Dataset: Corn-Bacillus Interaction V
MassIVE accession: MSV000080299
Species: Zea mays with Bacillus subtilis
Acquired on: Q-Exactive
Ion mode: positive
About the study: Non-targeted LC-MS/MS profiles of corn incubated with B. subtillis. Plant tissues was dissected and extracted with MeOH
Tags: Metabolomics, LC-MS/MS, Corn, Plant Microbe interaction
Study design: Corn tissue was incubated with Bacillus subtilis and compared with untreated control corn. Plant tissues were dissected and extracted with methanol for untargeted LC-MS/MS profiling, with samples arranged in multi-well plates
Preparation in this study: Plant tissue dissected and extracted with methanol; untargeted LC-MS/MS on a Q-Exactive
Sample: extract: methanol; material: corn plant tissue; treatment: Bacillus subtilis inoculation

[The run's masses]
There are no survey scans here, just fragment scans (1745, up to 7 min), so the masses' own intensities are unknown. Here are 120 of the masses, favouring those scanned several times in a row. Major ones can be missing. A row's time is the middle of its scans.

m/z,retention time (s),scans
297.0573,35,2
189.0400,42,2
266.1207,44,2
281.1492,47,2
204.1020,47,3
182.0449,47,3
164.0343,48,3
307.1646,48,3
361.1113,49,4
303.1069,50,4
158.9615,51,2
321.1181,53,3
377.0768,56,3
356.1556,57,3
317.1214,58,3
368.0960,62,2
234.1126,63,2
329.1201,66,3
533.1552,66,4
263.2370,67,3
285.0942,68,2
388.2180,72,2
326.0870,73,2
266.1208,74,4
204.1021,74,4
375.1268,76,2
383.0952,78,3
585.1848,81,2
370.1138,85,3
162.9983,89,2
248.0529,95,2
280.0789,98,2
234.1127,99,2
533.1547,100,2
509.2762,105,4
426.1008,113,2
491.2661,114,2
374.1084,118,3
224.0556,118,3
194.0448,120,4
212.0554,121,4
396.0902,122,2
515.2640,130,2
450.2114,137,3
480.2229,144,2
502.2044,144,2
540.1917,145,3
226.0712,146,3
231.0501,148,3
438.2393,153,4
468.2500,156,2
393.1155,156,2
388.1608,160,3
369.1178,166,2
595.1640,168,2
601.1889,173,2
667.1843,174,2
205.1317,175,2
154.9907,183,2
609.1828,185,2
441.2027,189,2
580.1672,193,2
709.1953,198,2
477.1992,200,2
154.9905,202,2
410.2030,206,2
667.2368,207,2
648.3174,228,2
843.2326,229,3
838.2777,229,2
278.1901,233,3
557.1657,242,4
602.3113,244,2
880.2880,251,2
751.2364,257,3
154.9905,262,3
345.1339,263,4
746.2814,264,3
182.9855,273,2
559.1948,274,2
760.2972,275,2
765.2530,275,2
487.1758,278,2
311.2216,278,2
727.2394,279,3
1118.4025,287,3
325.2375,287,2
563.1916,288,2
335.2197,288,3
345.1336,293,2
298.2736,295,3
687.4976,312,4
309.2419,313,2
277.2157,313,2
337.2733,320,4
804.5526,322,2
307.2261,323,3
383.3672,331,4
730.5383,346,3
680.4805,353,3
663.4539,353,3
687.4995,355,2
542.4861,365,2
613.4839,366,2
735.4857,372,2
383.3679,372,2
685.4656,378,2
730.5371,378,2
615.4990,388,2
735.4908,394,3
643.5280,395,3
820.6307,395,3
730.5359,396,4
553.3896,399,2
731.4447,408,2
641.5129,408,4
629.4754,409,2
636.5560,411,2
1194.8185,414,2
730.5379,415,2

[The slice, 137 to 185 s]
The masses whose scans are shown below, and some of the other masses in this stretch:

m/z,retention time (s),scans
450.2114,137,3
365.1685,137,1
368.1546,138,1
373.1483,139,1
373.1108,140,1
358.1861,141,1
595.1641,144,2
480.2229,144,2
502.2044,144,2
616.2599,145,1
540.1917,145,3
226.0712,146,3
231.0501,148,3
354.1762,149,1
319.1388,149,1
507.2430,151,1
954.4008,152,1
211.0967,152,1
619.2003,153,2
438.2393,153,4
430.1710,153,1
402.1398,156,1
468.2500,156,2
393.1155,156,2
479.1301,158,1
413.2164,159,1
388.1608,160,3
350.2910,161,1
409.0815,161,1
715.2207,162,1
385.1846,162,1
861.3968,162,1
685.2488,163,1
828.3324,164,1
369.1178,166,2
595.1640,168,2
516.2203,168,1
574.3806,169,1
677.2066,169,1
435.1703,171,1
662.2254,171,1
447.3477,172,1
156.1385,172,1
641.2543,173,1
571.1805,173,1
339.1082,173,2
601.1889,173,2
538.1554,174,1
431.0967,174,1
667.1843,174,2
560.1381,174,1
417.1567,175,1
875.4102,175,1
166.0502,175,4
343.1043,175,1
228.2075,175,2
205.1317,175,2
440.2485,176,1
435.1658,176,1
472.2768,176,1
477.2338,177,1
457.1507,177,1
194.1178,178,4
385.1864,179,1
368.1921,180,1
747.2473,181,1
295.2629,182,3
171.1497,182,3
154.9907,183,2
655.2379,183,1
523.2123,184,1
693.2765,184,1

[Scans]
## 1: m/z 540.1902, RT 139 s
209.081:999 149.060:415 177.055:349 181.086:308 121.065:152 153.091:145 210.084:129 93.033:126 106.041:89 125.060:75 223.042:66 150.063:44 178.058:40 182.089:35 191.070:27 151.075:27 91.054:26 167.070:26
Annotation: Small ions: 125.060 C7H9O2+, 121.065 C8H9O+, 93.033 C6H5O+. No formula scored well. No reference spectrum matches.

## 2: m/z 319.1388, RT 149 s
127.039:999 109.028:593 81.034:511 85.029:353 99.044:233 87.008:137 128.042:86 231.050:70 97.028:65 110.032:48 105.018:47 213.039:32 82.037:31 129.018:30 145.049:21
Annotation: Ion formula C14H23O8+; adduct and structure open.
Peaks:
- 81.034 C5H5O+
- 85.029 C4H5O2+
- 87.008 C3H3O3+
- 97.028 C5H5O2+
- 99.044 C5H7O2+
- 105.018 C3H5O4+
- 109.028 C6H5O2+
- 127.039 C6H7O3+
- 231.050 C9H11O7+ (C5H12O lost)

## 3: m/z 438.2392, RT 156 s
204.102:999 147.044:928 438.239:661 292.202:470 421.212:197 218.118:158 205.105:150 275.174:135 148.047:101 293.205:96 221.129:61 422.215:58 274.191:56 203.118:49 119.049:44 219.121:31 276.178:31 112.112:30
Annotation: Ion formula C25H32N3O4+; adduct and structure open.
Peaks:
- 119.049 C8H7O+
- 147.044 C9H7O2+
- 203.118 C12H15N2O+
- 204.102 C12H14NO2+
- 218.118 C13H16NO2+
- 221.129 C12H17N2O2+
- 274.191 C16H24N3O+
- 292.202 C16H26N3O2+
- 421.212 C25H29N2O4+ (NH3 lost)
- 438.239 C25H32N3O4+ precursor

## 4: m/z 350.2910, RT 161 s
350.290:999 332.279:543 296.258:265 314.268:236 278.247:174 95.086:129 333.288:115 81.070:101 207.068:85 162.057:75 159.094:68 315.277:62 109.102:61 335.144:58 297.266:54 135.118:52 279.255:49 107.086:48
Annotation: C18H40NO5+; most likely C18H39NO5 as [M+H]+. No structure assigned.
Peaks:
- 81.070 C6H9+
- 95.086 C7H11+
- 107.086 C8H11+
- 278.247 C18H32NO+
- 296.258 C18H34NO2+ (3 H2O lost)
- 314.268 C18H36NO3+ (2 H2O lost)
- 332.279 C18H38NO4+ (H2O lost)
- 350.290 C18H40NO5+ precursor

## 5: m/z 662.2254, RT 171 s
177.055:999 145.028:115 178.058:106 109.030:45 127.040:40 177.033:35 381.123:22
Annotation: C28H40NO17+; most likely C28H36O17 as [M+NH4]+. No structure assigned. Class: Carboxylic acids and derivatives.
Peaks:
- 145.028 C9H5O2+
- 177.055 C10H9O3+

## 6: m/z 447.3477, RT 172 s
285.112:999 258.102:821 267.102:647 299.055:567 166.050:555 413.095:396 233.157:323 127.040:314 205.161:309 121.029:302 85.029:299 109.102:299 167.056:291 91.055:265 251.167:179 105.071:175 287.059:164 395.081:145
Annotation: Tentative composition C28H47O4+. Some main peaks are unassigned, so the spectrum may be mixed.

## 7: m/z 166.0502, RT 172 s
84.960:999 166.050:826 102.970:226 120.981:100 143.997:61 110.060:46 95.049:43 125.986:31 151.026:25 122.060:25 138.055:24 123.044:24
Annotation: Likely calcium adduct ion: CaC2H12N3O3+.

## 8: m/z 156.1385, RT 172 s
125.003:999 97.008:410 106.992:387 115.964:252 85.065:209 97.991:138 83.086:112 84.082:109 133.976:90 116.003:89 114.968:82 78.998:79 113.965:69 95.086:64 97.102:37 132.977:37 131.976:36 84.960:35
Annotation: Ion formula C9H18NO+; adduct and structure open. May be an in-source fragment. Some main peaks are unassigned, so the spectrum may be mixed.

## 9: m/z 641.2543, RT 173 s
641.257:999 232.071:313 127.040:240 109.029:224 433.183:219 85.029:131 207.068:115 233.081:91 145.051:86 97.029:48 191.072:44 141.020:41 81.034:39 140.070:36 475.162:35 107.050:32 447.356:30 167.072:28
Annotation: Tentative composition C29H41N2O14+. This ion alone may not settle the call.
Peaks:
- 81.034 C5H5O+
- 85.029 C4H5O2+
- 97.029 C5H5O2+
- 107.050 C7H7O+
- 109.029 C6H5O2+
- 140.070 C7H10NO2+
- 145.051 C9H7NO+•
- 207.068 C14H9NO+•
- 233.081 C13H13O4+
- 433.183 C18H29N2O10+
- 641.257 C29H41N2O14+ precursor

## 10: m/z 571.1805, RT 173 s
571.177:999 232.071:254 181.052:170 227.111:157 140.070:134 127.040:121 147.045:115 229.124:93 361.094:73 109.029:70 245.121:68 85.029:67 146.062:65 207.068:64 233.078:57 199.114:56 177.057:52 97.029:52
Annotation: Small ions: 97.029 C5H5O2+. No formula scored well. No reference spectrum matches.

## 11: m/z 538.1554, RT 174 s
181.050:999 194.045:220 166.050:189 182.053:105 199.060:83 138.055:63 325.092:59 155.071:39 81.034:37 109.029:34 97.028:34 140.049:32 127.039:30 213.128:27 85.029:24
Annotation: C24H28NO13+; most likely C24H27NO13 as [M+H]+. No structure assigned.
Peaks:
- 138.055 C7H8NO2+
- 166.050 C8H8NO3+
- 181.050 C9H9O4+
- 194.045 C9H8NO4+
- 199.060 C9H11O5+
- 325.092 C15H17O8+

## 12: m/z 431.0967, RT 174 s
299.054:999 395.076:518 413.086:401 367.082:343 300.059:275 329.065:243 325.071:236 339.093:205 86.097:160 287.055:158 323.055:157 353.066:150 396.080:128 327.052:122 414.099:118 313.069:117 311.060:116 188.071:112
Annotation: Losses from the precursor: H2O to 413.086, 2 H2O to 395.076, CH2O2 + H2O to 367.082, C5H8O4 to 299.054. Formula candidates: C16H20ClN4O8+ 0.08. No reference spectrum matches.

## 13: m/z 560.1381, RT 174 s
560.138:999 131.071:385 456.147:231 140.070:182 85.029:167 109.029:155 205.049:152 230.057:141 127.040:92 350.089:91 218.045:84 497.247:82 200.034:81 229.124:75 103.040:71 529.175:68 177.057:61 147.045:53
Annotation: Elutes with scan 11, and together they fit one molecule, C24H27NO13, as [M+H]+ there and [M+Na]+ here. So this ion is probably C24H27NNaO13+.
Peaks:
- 85.029 C4H5O2+
- 103.040 C4H7O3+
- 109.029 C6H5O2+
- 127.040 C6H7O3+
- 131.071 C6H11O3+
- 140.070 C7H10NO2+
- 177.057 C13H7N+•
- 200.034 C11H6NO3+
- 205.049 C11H9O4+
- 218.045 C11H8NO4+
- 230.057 C14H9NNaO+
- 560.138 C24H27NNaO13+ precursor

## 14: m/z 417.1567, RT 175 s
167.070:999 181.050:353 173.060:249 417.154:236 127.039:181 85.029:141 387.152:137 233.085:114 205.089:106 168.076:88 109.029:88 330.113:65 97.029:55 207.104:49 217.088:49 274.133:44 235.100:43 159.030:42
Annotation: Tentative composition C22H25O8+. A better scan would help confirm this.
Peaks:
- 97.029 C5H5O2+
- 109.029 C6H5O2+
- 127.039 C6H7O3+
- 167.070 C9H11O3+
- 173.060 C11H9O2+
- 181.050 C9H9O4+
- 417.154 C22H25O8+ precursor
Structure candidates for C22H26O9 [M+H-H2O]+, most likely first:
- Ciwujiatone, COc1cc(C(=O)C2COC(c3cc(OC)c(O)c(OC)c3)C2CO)cc(OC)c1O 18%
- none of these 82%

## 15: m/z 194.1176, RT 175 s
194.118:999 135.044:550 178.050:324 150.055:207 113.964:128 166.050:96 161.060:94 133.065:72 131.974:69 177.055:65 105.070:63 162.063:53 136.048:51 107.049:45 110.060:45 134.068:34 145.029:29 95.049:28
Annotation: C11H16NO2+; most likely C11H15NO2 as [M+H]+. No structure assigned.
Peaks:
- 95.049 C6H7O+ (C5H9NO lost)
- 105.070 C8H9+ (C3H7NO2 lost)
- 107.049 C7H7O+ (C4H9NO lost)
- 110.060 C6H8NO+ (C5H8O lost)
- 133.065 C9H9O+ (C2H7NO lost)
- 135.044 C8H7O2+ (C3H9N lost)
- 150.055 C8H8NO2+ (C3H8 lost)
- 194.118 C11H16NO2+ precursor

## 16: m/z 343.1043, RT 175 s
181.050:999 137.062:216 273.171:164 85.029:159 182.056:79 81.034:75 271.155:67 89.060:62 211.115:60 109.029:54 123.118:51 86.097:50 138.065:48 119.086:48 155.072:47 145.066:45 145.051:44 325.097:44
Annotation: Tentative composition C15H19O9+. A better scan would help confirm this.
Peaks:
- 81.034 C5H5O+
- 85.029 C4H5O2+
- 89.060 C4H9O2+
- 109.029 C6H5O2+
- 119.086 C9H11+
- 181.050 C9H9O4+
Structure candidates for C15H20O10 [M+H-H2O]+, most likely first:
- COc1cc(C(=O)OCC2OC(O)C(O)C(O)C2O)cc(OC)c1O 31%
- Benzoic acid + 1O, 2MeO, O-Hex, COc1cc(C(=O)OC2OC(CO)C(O)C(O)C2O)cc(OC)c1O 3%
- none of these 66%

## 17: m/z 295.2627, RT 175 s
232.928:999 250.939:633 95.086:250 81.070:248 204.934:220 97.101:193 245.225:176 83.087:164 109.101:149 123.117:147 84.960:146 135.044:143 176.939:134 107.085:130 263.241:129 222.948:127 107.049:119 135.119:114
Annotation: Tentative composition C19H35O2+. Some main peaks are unassigned, so the spectrum may be mixed.

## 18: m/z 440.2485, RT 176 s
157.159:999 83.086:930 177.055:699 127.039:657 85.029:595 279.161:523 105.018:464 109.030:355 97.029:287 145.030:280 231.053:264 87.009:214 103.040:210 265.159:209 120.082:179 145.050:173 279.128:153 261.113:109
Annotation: C19H38NO10+; most likely C19H34O10 as [M+NH4]+. No structure assigned.
Peaks:
- 83.086 C6H11+
- 85.029 C4H5O2+
- 87.009 C3H3O3+
- 97.029 C5H5O2+
- 103.040 C4H7O3+
- 105.018 C3H5O4+
- 127.039 C6H7O3+
- 145.050 C6H9O4+
- 157.159 C10H21O+
- 177.055 C10H9O3+

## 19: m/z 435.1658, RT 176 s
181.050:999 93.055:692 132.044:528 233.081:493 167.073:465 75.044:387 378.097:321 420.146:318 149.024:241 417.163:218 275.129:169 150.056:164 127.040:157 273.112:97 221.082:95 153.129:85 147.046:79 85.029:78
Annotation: C22H27O9+; most likely C22H26O9 as [M+H]+. No structure assigned.
Peaks:
- 75.044 C3H7O2+
- 85.029 C4H5O2+
- 93.055 C3H9O3+
- 149.024 C8H5O3+
- 181.050 C9H9O4+
- 221.082 C12H13O4+
- 233.081 C13H13O4+
- 273.112 C16H17O4+
- 275.129 C16H19O4+
Structure candidates for C22H26O9 [M+H]+, most likely first:
- Ciwujiatone, COc1cc(C(=O)C2COC(c3cc(OC)c(O)c(OC)c3)C2CO)cc(OC)c1O 50%
- none of these 50%

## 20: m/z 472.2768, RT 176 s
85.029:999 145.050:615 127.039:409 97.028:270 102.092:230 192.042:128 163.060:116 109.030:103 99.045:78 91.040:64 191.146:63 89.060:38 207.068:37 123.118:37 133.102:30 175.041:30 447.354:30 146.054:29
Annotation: Tentative composition C20H42NO11+.
Peaks:
- 85.029 C4H5O2+
- 91.040 C3H7O3+
- 97.028 C5H5O2+
- 99.045 C5H7O2+
- 127.039 C6H7O3+
- 145.050 C6H9O4+
- 163.060 C6H11O5+
- 192.042 C10H8O4+•

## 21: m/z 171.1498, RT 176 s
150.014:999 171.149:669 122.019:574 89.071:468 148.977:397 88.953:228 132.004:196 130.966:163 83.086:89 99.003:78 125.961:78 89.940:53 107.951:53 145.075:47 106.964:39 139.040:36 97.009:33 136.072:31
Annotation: Tentative composition C9H19N2O+. This spectrum alone may not be enough to confirm it. Some main peaks are unassigned, so the spectrum may be mixed.

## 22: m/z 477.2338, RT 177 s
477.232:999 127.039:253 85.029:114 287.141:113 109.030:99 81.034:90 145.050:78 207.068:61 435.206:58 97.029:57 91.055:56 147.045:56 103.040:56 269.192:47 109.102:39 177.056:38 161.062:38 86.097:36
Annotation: Small ions: 127.039 C6H7O3+, 97.029 C5H5O2+, 86.097 C5H12N+, 85.029 C4H5O2+, 81.034 C5H5O+. No formula scored well. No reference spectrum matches.

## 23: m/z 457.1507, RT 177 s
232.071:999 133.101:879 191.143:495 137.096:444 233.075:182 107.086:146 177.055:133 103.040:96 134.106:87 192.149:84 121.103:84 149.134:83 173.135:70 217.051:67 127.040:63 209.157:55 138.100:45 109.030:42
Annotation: Small ions: 137.096 C9H13O+, 133.101 C10H13+, 107.086 C8H11+. No formula scored well. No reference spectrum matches.

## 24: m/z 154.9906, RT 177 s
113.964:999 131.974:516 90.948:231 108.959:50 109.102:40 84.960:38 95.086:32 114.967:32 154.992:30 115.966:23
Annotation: Reads as inorganic or metal-containing ion.

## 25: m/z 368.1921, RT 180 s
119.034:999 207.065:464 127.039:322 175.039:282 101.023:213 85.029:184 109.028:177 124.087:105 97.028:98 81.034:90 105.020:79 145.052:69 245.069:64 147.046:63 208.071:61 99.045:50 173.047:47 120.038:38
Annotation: C15H30NO9+; most likely C15H26O9 as [M+NH4]+. No structure assigned.
Peaks:
- 81.034 C5H5O+
- 85.029 C4H5O2+
- 97.028 C5H5O2+
- 101.023 C4H5O3+
- 109.028 C6H5O2+
- 119.034 C4H7O4+
- 127.039 C6H7O3+
- 175.039 C10H7O3+

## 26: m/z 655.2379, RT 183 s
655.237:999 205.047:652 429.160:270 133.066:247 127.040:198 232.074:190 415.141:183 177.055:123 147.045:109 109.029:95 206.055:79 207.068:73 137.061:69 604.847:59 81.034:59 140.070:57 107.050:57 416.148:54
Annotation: C32H40NaO13+; most likely C32H40O13 as [M+Na]+. No structure assigned. A better scan would help confirm this.
Peaks:
- 81.034 C5H5O+
- 107.050 C7H7O+
- 109.029 C6H5O2+
- 177.055 C10H9O3+
- 205.047 C9H10NaO4+
- 206.055 C9H11NaO4+•
- 232.074 C13H12O4+•
- 655.237 C32H40NaO13+ precursor

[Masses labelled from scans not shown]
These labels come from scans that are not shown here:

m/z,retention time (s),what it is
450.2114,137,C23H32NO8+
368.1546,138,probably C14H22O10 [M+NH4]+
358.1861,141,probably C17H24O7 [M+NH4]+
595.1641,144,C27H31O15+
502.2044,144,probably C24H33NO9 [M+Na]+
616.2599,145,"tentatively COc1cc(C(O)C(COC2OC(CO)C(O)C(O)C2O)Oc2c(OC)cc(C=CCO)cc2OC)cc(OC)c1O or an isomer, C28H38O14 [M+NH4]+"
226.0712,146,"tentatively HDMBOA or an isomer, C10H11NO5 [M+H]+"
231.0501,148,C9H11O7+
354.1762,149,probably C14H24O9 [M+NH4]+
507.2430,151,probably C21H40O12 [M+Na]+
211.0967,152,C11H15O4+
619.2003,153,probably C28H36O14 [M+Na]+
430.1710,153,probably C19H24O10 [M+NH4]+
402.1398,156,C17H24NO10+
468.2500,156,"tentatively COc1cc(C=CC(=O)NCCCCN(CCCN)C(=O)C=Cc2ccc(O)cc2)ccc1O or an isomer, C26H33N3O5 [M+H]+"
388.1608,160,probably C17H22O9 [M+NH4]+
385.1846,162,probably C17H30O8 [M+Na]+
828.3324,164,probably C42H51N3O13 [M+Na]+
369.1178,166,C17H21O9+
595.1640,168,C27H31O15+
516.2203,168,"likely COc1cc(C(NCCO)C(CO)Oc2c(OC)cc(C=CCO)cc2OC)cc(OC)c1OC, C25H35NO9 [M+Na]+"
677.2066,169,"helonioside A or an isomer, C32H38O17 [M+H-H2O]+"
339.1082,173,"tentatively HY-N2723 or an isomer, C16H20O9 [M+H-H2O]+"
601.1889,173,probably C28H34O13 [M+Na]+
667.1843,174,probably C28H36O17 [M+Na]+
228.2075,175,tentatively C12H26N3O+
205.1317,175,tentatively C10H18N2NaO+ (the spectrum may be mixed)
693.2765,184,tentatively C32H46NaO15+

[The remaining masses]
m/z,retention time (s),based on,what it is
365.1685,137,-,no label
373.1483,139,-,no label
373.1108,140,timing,probably [M+Na]+ of the molecule that gives 368.1546 (C14H22O10)
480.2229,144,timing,probably [M+H]+ of the molecule that gives 502.2044 (C24H33NO9)
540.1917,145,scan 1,no label
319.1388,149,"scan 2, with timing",probably [M+H-H2O]+ of the molecule that gives 354.1762 (C14H24O9)
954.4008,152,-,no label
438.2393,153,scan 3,C25H32N3O4+
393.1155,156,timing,probably [M+Na]+ of the molecule that gives 388.1608 (C17H22O9)
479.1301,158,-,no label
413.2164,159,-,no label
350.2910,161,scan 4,probably C18H39NO5 [M+H]+
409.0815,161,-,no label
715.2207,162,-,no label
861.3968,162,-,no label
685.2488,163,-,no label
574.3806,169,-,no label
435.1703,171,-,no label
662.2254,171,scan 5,probably C28H36O17 [M+NH4]+
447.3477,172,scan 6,tentatively C28H47O4+ (the spectrum may be mixed)
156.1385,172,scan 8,probably C9H18NO+ (the spectrum may be mixed)
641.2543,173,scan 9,tentatively C29H41N2O14+
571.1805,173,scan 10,no label
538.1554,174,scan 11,probably C24H27NO13 [M+H]+
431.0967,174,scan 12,no label
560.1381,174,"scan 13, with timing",probably [M+Na]+ of the molecule that gives 538.1554 (C24H27NO13)
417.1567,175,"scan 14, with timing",probably [M+H-H2O]+ of the molecule that gives 435.1658 (C22H26O9)
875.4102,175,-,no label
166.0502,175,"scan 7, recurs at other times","probably a calcium adduct ion (perhaps background, or a peak's tail)"
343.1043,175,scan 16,tentatively C15H19O9+
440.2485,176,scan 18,probably C19H34O10 [M+NH4]+
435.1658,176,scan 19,probably C22H26O9 [M+H]+
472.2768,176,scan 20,tentatively C20H42NO11+
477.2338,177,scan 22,no label
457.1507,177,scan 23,no label
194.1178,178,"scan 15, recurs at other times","probably C11H15NO2 [M+H]+ (perhaps background, or a peak's tail)"
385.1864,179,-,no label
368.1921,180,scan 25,probably C15H26O9 [M+NH4]+
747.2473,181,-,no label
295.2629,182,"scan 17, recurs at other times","tentatively C19H35O2+ (the spectrum may be mixed) (perhaps background, or a peak's tail)"
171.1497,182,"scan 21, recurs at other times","tentatively C9H19N2O+ (the spectrum may be mixed) (perhaps background, or a peak's tail)"
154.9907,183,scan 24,probably an inorganic or metal-containing ion
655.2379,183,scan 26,probably C32H40O13 [M+Na]+
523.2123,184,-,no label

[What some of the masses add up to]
- At 138 s, 2 masses probably come from one molecule, C14H22O10: 368.1546 [M+NH4]+ and 373.1108 [M+Na]+.
- At 144 s, 2 masses probably come from one molecule, C24H33NO9: 502.2044 [M+Na]+ and 480.2229 [M+H]+.
- At 149 s, 2 masses probably come from one molecule, C14H24O9: 354.1762 [M+NH4]+ and 319.1388 [M+H-H2O]+.
- At 160 s, 2 masses probably come from one molecule, C17H22O9: 388.1608 [M+NH4]+ and 393.1155 [M+Na]+.
- At 174 s, 2 masses probably come from one molecule, C24H27NO13: 538.1554 [M+H]+ and 560.1381 [M+Na]+.
- At 176 s, 2 masses probably come from one molecule, C22H26O9: 435.1658 [M+H]+ and 417.1567 [M+H-H2O]+.